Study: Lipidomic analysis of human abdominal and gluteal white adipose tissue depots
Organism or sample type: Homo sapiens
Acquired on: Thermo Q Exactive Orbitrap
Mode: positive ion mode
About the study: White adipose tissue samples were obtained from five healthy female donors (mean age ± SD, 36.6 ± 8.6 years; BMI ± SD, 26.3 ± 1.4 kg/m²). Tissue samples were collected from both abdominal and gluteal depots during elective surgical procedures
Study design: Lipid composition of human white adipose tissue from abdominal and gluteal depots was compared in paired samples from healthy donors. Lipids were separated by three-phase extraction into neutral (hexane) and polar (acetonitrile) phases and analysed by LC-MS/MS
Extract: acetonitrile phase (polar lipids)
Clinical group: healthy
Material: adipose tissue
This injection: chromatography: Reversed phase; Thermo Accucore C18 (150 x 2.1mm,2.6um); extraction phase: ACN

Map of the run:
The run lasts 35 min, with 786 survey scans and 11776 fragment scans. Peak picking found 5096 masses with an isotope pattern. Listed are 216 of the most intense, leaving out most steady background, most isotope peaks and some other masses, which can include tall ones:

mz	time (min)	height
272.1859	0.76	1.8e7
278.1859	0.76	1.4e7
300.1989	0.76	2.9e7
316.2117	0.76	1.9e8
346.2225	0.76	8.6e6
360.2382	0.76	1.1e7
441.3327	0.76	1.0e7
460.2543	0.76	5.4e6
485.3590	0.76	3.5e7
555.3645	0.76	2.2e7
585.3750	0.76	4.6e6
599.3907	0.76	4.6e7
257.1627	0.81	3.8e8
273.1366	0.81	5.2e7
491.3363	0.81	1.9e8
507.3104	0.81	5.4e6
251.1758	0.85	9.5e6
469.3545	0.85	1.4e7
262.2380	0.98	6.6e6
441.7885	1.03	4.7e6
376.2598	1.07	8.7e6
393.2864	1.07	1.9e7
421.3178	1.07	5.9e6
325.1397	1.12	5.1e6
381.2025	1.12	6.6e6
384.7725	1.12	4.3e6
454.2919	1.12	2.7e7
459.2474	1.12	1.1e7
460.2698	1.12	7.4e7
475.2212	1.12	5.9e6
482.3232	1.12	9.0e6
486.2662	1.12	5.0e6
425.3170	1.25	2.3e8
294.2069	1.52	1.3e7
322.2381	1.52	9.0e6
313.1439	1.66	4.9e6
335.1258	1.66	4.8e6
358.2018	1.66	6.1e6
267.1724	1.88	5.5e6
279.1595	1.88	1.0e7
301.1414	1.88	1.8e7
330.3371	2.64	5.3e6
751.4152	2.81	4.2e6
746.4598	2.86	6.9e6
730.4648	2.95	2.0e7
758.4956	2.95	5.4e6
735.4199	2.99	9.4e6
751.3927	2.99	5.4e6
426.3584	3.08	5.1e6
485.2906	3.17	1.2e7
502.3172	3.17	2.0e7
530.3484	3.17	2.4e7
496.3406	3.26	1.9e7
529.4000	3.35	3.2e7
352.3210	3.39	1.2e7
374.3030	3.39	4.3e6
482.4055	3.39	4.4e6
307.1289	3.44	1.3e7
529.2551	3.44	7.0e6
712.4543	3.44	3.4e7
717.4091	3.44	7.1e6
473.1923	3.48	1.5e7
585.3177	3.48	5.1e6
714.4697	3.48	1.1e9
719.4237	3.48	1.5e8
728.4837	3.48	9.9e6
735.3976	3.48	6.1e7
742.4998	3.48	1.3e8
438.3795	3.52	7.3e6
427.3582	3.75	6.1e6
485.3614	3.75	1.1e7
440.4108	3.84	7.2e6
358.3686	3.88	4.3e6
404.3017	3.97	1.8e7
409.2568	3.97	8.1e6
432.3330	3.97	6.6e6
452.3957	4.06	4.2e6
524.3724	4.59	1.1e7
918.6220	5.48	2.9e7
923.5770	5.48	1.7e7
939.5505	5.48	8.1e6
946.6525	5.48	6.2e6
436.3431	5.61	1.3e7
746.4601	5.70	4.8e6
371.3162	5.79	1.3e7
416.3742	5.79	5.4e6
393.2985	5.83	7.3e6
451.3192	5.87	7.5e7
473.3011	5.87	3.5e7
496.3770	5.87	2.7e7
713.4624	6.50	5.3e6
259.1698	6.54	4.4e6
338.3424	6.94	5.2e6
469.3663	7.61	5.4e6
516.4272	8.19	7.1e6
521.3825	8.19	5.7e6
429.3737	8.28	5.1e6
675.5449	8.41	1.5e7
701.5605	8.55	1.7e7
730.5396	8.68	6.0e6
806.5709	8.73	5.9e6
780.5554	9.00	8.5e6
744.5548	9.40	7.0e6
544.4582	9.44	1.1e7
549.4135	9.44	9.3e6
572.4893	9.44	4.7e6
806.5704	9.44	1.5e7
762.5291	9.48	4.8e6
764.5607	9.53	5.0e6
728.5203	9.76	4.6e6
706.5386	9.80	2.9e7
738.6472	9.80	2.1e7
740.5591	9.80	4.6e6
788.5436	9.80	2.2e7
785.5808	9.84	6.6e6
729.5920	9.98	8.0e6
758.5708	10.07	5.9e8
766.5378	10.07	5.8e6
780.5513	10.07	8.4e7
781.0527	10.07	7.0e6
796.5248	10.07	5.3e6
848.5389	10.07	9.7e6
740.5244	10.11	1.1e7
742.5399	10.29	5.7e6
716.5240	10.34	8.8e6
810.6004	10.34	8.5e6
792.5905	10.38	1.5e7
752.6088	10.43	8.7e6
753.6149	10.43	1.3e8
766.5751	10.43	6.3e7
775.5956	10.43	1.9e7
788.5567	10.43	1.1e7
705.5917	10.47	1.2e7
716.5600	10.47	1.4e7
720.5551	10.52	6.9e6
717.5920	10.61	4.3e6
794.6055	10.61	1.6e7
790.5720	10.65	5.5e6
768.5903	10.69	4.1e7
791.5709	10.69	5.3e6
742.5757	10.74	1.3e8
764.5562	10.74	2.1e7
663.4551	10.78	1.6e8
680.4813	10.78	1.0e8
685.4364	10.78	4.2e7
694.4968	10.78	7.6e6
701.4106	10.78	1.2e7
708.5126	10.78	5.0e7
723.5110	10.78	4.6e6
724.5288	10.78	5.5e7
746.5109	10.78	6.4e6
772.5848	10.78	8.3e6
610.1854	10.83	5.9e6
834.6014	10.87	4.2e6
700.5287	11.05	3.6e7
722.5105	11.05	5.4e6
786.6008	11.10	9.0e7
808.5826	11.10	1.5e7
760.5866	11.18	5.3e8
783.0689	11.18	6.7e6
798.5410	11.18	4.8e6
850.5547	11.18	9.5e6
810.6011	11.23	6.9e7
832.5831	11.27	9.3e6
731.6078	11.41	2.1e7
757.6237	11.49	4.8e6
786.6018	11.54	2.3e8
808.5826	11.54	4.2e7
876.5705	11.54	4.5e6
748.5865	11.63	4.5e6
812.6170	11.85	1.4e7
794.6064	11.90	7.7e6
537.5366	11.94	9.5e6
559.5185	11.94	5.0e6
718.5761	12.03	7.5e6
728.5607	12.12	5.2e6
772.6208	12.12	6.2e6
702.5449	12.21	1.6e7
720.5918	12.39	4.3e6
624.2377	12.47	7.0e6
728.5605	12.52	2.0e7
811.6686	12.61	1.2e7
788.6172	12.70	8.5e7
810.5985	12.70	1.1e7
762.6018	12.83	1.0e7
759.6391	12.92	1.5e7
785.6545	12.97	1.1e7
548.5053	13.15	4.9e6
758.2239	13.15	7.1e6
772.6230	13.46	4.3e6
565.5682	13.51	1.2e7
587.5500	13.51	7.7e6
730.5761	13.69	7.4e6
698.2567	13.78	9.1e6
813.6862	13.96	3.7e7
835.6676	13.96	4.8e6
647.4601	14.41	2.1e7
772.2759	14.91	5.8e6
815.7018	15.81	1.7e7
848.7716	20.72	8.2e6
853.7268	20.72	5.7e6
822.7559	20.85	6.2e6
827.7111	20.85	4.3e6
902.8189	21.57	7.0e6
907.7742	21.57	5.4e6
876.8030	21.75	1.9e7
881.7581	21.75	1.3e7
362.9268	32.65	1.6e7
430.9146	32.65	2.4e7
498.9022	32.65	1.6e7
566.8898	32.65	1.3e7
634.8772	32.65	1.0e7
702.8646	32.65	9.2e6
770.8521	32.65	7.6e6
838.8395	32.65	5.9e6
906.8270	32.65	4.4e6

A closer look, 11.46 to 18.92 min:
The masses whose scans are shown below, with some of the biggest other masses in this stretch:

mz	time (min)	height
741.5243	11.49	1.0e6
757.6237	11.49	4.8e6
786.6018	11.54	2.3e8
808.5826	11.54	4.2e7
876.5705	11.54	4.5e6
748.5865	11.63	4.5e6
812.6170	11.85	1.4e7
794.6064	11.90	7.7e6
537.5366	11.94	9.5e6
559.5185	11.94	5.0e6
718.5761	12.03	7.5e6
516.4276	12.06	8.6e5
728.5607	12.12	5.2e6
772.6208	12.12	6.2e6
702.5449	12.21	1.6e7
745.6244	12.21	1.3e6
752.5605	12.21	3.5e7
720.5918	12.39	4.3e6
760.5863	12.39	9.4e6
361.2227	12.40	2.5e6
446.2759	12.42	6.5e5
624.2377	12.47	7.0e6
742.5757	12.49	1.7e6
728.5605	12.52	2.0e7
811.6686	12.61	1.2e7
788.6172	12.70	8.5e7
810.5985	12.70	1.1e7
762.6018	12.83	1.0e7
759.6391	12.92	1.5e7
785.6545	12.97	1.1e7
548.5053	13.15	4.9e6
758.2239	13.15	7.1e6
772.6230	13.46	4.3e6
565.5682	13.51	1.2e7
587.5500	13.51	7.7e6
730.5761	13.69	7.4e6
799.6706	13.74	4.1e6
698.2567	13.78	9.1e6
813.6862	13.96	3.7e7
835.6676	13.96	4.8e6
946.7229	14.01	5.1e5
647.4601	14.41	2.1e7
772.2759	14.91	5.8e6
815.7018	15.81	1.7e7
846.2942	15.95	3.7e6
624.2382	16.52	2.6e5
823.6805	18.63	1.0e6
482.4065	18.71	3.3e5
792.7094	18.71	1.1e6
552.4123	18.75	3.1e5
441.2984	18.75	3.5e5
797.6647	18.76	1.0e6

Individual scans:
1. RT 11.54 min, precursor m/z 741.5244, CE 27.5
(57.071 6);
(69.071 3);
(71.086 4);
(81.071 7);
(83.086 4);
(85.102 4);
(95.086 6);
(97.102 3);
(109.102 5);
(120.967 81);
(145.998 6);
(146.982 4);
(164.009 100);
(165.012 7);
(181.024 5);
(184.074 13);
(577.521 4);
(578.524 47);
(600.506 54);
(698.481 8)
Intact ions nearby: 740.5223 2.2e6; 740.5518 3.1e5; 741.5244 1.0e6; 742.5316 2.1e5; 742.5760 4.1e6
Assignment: Tentative composition C39H76NNaO8P+. What was isolated is the M+1 isotope of that ion.

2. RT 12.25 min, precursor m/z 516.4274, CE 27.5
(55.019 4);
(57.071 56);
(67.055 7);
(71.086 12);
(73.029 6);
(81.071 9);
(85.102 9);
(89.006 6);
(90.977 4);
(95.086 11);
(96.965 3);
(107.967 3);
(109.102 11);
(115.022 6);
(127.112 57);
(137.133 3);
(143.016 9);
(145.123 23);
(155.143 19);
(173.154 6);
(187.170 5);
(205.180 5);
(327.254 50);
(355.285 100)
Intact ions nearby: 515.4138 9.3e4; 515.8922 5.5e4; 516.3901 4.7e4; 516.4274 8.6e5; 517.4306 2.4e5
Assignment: Ion C29H58NO6+, likely [M+NH4]+ of C29H54O6; structure open. Class: Glycerolipids.
Fragment ions: 57.071 C4H9+; 67.055 C5H7+; 71.086 C5H11+; 73.029 C3H5O2+; 81.071 C6H9+; 85.102 C6H13+; 95.086 C7H11+; 109.102 C8H13+; 127.112 C8H15O+; 145.123 C8H17O2+; 155.143 C10H19O+; 173.154 C10H21O2+; 187.170 C11H23O2+; 205.180 C11H25O3+; 327.254 C19H35O4+ loss of C10H23NO2; 355.285 C21H39O4+ loss of C8H19NO2

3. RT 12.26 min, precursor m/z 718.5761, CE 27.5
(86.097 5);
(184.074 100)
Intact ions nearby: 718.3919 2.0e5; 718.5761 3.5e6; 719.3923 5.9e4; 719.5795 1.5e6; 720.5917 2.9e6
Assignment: Ion C40H81NO7P+, likely [M+H]+ of C40H80NO7P; structure open. Class: Glycerophospholipids.
Fragment ions: 86.097 C5H12N+; 184.074 C5H15NO4P+

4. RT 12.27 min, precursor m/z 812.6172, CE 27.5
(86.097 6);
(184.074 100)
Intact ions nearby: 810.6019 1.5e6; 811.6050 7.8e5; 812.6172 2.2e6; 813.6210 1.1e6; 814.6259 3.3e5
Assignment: Fragments are those of a phosphatidylcholine. Mass fits PC 38:3, C46H86NO8P, as [M+H]+.
Fragment ions: 86.097 C5H12N+; 184.074 C5H15NO4P+

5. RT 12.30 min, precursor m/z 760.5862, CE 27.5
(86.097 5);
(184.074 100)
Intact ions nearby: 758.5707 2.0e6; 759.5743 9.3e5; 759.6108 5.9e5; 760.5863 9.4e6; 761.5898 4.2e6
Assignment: Ion C42H83NO8P+, likely [M+H]+ of C42H82NO8P; structure open.
Fragment ions: 86.097 C5H12N+; 184.074 C5H15NO4P+

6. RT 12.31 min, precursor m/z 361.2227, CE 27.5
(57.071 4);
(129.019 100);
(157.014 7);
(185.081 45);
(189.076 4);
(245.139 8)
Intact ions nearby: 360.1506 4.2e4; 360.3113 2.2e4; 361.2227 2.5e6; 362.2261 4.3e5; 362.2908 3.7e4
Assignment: Tributyl citrate, C18H32O7, [M+H]+, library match (level 2). SMILES CCCCOC(=O)CC(O)(CC(=O)OCCCC)C(=O)OCCCC.
Fragment ions: 57.071 C4H9+; 129.019 C5H5O4+; 157.014 C6H5O5+; 185.081 C9H13O4+ loss of C9H20O3

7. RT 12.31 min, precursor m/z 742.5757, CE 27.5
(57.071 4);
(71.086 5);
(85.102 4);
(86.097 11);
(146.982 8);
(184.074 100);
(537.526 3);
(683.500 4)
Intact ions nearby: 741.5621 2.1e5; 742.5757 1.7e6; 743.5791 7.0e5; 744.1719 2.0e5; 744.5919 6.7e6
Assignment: Probably PC O-34:3, C42H80NO7P, as [M+H]+.
Fragment ions: 57.071 C4H9+; 71.086 C5H11+; 86.097 C5H12N+; 184.074 C5H15NO4P+

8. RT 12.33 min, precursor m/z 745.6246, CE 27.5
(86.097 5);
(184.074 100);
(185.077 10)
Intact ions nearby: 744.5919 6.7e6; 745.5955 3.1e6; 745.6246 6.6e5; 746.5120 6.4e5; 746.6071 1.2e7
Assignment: Lipid SM 37:1;O2 (C42H85N2O6P, [M+H]+); chains and positions are not fixed.
Fragment ions: 86.097 C5H12N+; 184.074 C5H15NO4P+

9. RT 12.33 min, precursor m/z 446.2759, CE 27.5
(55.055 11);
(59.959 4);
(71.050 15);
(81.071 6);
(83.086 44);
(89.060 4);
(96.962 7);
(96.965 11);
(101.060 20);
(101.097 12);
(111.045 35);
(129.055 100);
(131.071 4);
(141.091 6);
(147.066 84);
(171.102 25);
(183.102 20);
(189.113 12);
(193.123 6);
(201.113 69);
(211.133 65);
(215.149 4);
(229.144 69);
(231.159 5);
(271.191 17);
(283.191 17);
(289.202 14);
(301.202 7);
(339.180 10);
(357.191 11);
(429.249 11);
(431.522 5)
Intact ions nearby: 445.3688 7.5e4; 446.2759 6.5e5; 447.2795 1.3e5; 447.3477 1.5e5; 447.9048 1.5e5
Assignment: Ion C22H40NO8+, likely [M+NH4]+ of C22H36O8; structure open.
Ranked candidates for C22H36O8 [M+NH4]+: O=C1CCCCC(=O)OCCCCOC(=O)CCCCC(=O)OCCCCCCO1 (in silico), p=0.09; CC1(C)COC(=O)CCCCC(=O)OCC(C)(C)COC(=O)CCCCC(=O)OC1, p=0.04; O=C1CCCCCCC(=O)OCCCCOC(=O)CCCCC(=O)OCCCCO1 (in silico), p=0.03; other, p=0.84
Fragment ions: 55.055 C4H7+; 71.050 C4H7O+; 81.071 C6H9+; 83.086 C6H11+; 101.060 C5H9O2+; 101.097 C6H13O+; 111.045 C6H7O2+; 129.055 C6H9O3+; 131.071 C6H11O3+; 141.091 C8H13O2+; 147.066 C6H11O4+; 171.102 C9H15O3+; 183.102 C10H15O3+; 189.113 C9H17O4+; 193.123 C12H17O2+; 201.113 C10H17O4+; 211.133 C12H19O3+; 229.144 C12H21O4+; 231.159 C12H23O4+; 271.191 C15H27O4+ loss of C7H13NO4; 283.191 C16H27O4+ loss of C6H13NO4; 289.202 C15H29O5+ loss of C7H11NO3; 301.202 C16H29O5+ loss of C6H11NO3; 357.191 C18H29O7+ loss of C4H11NO; 429.249 C22H37O8+ loss of NH3

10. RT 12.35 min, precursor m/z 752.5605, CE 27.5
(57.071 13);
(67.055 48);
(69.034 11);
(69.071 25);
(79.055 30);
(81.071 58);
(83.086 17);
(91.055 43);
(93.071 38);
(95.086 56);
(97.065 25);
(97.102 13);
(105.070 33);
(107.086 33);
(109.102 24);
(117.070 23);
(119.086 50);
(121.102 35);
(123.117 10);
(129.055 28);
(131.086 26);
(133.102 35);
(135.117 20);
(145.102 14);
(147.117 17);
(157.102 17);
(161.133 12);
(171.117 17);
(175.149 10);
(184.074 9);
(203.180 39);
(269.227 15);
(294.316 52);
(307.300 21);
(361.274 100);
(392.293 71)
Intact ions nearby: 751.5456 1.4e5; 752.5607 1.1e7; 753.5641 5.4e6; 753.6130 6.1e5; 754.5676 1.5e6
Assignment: C43H78NO7P, [M+H]+: PE O-38:5 or an isomer (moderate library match). Only the total of carbons and double bonds is known. (ether phosphatidylethanolamine).
Fragment ions: 91.055 C7H7+; 93.071 C7H9+; 95.086 C7H11+; 97.065 C6H9O+; 97.102 C7H13+; 105.070 C8H9+; 107.086 C8H11+; 109.102 C8H13+; 117.070 C9H9+; 119.086 C9H11+; 121.102 C9H13+; 123.117 C9H15+; 129.055 C6H9O3+; 131.086 C10H11+; 133.102 C10H13+; 135.117 C10H15+; 145.102 C11H13+; 147.117 C11H15+; 157.102 C12H13+; 161.133 C12H17+; 171.117 C13H15+; 175.149 C13H19+; 203.180 C15H23+; 269.227 C20H29+; 294.316 C20H40N+; 307.300 C21H39O+; 361.274 C23H37O3+; 392.293 C20H43NO4P+

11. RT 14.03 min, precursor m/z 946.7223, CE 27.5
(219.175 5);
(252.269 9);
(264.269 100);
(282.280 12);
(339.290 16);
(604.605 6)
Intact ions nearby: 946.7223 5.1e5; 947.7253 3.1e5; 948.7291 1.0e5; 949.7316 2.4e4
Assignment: Ion C52H100NO13+, likely [M+H]+ of C52H99NO13; structure open.
Fragment ions: 219.175 C15H23O+; 252.269 C17H34N+; 264.269 C18H34N+; 282.280 C18H36NO+; 339.290 C21H39O3+; 604.605 C40H78NO2+

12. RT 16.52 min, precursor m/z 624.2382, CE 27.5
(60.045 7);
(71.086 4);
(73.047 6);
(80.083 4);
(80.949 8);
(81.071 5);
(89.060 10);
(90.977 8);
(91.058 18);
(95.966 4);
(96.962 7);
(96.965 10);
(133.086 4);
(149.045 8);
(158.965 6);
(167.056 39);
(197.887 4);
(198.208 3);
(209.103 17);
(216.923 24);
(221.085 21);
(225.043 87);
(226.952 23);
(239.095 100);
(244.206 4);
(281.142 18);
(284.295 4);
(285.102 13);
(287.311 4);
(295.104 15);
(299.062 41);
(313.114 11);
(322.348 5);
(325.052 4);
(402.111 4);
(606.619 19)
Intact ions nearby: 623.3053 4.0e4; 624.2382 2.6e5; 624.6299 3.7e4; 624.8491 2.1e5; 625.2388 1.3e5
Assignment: Likely siloxane background ion.

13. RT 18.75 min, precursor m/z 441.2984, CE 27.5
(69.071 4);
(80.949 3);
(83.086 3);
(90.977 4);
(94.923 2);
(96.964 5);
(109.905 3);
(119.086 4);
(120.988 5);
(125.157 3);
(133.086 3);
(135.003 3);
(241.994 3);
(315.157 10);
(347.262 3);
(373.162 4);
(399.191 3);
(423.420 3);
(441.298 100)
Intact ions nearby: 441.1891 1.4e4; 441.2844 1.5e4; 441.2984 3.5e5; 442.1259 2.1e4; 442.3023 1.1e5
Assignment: Tentative composition C26H42NaO4+. This scan alone may not settle the call.

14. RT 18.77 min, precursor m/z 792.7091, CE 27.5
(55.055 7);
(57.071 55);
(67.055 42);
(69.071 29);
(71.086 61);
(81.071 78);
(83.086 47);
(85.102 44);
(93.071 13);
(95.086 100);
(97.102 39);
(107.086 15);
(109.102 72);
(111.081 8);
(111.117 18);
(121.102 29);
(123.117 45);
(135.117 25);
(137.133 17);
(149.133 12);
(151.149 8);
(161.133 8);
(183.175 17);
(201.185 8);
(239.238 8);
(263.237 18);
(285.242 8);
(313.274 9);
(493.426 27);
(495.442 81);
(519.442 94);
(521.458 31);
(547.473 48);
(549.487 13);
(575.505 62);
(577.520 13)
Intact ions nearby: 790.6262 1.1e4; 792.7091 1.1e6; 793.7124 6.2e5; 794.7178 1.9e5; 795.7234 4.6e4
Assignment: [M+NH4]+ of TG 46:2, C49H90O6 (rule-based lipid annotation).
Fragment ions: 55.055 C4H7+; 57.071 C4H9+; 67.055 C5H7+; 69.071 C5H9+; 71.086 C5H11+; 81.071 C6H9+; 83.086 C6H11+; 85.102 C6H13+; 93.071 C7H9+; 95.086 C7H11+; 97.102 C7H13+; 107.086 C8H11+; 109.102 C8H13+; 111.081 C7H11O+; 111.117 C8H15+; 121.102 C9H13+; 123.117 C9H15+; 135.117 C10H15+; 137.133 C10H17+; 149.133 C11H17+; 151.149 C11H19+; 161.133 C12H17+; 183.175 C12H23O+; 201.185 C12H25O2+; 239.238 C16H31O+; 263.237 C18H31O+; 313.274 C19H37O3+; 493.426 C31H57O4+; 495.442 C31H59O4+; 519.442 C33H59O4+; 521.458 C33H61O4+; 547.473 C35H63O4+; 575.505 C37H67O4+; 577.520 C37H69O4+

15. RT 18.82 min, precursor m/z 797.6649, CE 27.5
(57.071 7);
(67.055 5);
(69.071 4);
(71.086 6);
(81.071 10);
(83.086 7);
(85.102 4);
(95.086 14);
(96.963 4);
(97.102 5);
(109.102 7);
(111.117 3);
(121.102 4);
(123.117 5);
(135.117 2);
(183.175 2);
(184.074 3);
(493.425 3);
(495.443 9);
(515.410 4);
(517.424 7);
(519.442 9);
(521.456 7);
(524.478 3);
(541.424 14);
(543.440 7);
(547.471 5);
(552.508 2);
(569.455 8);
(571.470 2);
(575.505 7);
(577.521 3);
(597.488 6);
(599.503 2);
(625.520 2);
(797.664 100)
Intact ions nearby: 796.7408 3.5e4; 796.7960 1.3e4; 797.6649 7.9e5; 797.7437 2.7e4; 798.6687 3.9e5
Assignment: Comes out with scan 14, and the two masses fit one molecule, C49H90O6, as [M+NH4]+ there and [M+Na]+ here. That would make the ion C49H90NaO6+.
Fragment ions: 57.071 C4H9+; 67.055 C5H7+; 69.071 C5H9+; 71.086 C5H11+; 81.071 C6H9+; 83.086 C6H11+; 85.102 C6H13+; 95.086 C7H11+; 97.102 C7H13+; 109.102 C8H13+; 111.117 C8H15+; 121.102 C9H13+; 123.117 C9H15+; 135.117 C10H15+; 183.175 C12H23O+; 495.443 C31H59O4+; 517.424 C31H58NaO4+; 519.442 C33H59O4+; 541.424 C33H58NaO4+; 543.440 C33H60NaO4+; 547.471 C33H64NaO4+; 569.455 C35H62NaO4+; 571.470 C35H64NaO4+; 575.505 C37H67O4+; 577.521 C37H69O4+; 597.488 C37H66NaO4+; 625.520 C39H70NaO4+ loss of C10H20O2; 797.664 precursor

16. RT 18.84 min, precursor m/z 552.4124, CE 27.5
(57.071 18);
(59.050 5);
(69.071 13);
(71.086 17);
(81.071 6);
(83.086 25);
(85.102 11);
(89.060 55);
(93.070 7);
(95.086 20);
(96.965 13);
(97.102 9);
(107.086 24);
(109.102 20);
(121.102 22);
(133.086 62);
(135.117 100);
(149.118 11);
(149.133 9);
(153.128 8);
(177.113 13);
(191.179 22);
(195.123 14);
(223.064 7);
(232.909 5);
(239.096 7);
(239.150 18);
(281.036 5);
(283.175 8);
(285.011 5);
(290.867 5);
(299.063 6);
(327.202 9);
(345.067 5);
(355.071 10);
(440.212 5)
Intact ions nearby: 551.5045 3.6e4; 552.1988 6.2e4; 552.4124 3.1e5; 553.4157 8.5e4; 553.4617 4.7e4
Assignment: Tentative composition C28H58NO9+.
Fragment ions: 57.071 C4H9+; 59.050 C3H7O+; 69.071 C5H9+; 71.086 C5H11+; 81.071 C6H9+; 83.086 C6H11+; 85.102 C6H13+; 89.060 C4H9O2+; 93.070 C7H9+; 95.086 C7H11+; 97.102 C7H13+; 107.086 C8H11+; 109.102 C8H13+; 121.102 C9H13+; 133.086 C6H13O3+; 135.117 C10H15+; 149.118 C7H17O3+; 149.133 C11H17+; 153.128 C10H17O+; 177.113 C8H17O4+; 191.179 C14H23+; 195.123 C8H19O5+; 239.150 C10H23O6+; 283.175 C12H27O7+; 327.202 C14H31O8+

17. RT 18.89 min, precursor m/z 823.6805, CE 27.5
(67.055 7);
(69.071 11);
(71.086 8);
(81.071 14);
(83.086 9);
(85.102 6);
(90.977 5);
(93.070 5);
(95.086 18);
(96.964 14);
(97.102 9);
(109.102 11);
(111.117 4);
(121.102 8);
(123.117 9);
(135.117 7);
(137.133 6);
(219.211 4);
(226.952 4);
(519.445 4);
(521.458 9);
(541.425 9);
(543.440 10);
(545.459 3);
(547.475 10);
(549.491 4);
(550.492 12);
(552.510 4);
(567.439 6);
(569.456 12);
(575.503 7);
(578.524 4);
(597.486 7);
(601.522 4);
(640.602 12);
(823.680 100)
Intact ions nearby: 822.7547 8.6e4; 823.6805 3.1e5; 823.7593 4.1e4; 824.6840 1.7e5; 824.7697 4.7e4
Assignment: Fragments with one fitting formula: 137.133 C10H17+, 135.117 C10H15+, 123.117 C9H15+, 121.102 C9H13+, 111.117 C8H15+, 109.102 C8H13+, 97.102 C7H13+, 95.086 C7H11+, 93.070 C7H9+, 85.102 C6H13+, 83.086 C6H11+. Formula: undetermined. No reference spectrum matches.

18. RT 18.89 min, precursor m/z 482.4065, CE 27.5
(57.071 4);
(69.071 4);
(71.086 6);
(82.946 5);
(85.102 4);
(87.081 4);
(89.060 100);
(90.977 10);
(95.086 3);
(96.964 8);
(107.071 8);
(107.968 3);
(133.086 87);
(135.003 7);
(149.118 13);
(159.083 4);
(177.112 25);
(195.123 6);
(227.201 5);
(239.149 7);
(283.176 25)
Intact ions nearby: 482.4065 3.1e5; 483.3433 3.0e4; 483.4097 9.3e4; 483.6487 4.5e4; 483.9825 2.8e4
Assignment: Ion C25H56NO7+, likely [M+NH4]+ of C25H52O7; structure open. Class: Organooxygen compounds.
Ranked candidates for C25H52O7 [M+NH4]+: CCCCCCCCCCCCCOCCOCCOCCOCCOCCOCCO, p=0.24; CCCCCCCCCCCC(C)OCCOCCOCCOCCOCCOCCO (in silico), p=0.08; other, p=0.68
Fragment ions: 57.071 C4H9+; 71.086 C5H11+; 85.102 C6H13+; 87.081 C5H11O+; 107.071 C4H11O3+; 149.118 C7H17O3+; 195.123 C8H19O5+; 227.201 C14H27O2+; 239.149 C10H23O6+; 283.176 C12H27O7+ loss of C13H29N

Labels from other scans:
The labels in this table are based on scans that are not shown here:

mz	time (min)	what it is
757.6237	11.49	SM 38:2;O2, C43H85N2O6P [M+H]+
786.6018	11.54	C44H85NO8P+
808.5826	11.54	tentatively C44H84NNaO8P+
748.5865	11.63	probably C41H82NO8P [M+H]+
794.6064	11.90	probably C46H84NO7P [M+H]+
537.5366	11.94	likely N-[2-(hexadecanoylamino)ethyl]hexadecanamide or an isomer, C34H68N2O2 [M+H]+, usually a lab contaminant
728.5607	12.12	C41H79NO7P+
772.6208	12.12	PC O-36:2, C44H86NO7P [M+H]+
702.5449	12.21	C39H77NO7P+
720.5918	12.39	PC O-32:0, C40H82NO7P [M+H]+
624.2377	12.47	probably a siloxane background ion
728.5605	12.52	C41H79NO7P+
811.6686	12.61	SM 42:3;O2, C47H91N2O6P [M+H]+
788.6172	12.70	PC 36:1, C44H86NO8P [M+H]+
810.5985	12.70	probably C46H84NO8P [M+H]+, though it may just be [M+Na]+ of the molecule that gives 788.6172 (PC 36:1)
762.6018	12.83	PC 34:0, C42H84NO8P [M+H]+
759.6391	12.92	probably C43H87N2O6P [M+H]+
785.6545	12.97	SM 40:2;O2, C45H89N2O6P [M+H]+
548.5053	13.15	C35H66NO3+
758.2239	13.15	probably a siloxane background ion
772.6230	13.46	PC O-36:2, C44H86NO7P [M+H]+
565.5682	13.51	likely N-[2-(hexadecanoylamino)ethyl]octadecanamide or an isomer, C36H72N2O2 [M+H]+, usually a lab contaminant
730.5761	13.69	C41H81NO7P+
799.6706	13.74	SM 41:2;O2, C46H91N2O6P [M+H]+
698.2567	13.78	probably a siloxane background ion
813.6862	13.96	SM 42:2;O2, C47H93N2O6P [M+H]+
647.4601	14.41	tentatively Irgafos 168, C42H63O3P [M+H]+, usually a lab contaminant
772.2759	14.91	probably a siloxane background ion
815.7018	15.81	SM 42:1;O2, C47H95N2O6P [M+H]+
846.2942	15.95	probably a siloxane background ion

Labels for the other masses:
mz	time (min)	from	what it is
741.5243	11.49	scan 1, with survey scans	probably an isotope peak of 740.5219
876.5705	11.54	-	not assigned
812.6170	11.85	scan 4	PC 38:3, C46H86NO8P [M+H]+
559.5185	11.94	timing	probably [M+Na]+ of the molecule that gives 537.5366 (likely N-[2-(hexadecanoylamino)ethyl]hexadecanamide or an isomer), usually a lab contaminant
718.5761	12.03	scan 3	probably C40H80NO7P [M+H]+
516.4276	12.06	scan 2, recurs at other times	probably C29H54O6 [M+NH4]+ (perhaps background, or a peak's tail)
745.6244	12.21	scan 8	SM 37:1;O2, C42H85N2O6P [M+H]+
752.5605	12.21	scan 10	tentatively PE O-38:5 or an isomer, C43H78NO7P [M+H]+
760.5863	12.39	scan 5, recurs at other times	probably C42H82NO8P [M+H]+ (perhaps background, or a peak's tail)
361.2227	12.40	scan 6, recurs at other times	putatively Tributyl citrate, C18H32O7 [M+H]+, usually a lab contaminant (perhaps background, or a peak's tail)
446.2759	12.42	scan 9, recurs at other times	probably C22H36O8 [M+NH4]+ (perhaps background, or a peak's tail)
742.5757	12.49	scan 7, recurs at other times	likely PC O-34:3, C42H80NO7P [M+H]+ (perhaps background, or a peak's tail)
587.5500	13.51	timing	probably [M+Na]+ of the molecule that gives 565.5682 (likely N-[2-(hexadecanoylamino)ethyl]octadecanamide or an isomer), usually a lab contaminant
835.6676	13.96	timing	probably [M+Na]+ of the molecule that gives 813.6862 (SM 42:2;O2)
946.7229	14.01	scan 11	probably C52H99NO13 [M+H]+
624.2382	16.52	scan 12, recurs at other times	probably a siloxane background ion (perhaps background, or a peak's tail)
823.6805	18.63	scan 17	not assigned
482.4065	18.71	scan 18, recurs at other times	probably C25H52O7 [M+NH4]+ (perhaps background, or a peak's tail)
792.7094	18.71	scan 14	TG 46:2, C49H90O6 [M+NH4]+
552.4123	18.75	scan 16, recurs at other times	tentatively C28H58NO9+ (perhaps background, or a peak's tail)
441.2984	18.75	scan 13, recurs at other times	tentatively C26H42NaO4+ (perhaps background, or a peak's tail)
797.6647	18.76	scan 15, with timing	probably [M+Na]+ of the molecule that gives 792.7094 (TG 46:2)

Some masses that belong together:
- At 11.94 min, 2 masses probably come from one molecule, likely N-[2-(hexadecanoylamino)ethyl]hexadecanamide or an isomer (C34H68N2O2), usually a lab contaminant: 537.5366 [M+H]+ and 559.5185 [M+Na]+.
- At 13.51 min, 2 masses probably come from one molecule, likely N-[2-(hexadecanoylamino)ethyl]octadecanamide or an isomer (C36H72N2O2), usually a lab contaminant: 565.5682 [M+H]+ and 587.5500 [M+Na]+.
- At 13.96 min, 2 masses probably come from one molecule, SM 42:2;O2 (C47H93N2O6P): 813.6862 [M+H]+ and 835.6676 [M+Na]+.
- At 18.71 min, 2 masses probably come from one molecule, TG 46:2 (C49H90O6): 792.7094 [M+NH4]+ and 797.6647 [M+Na]+.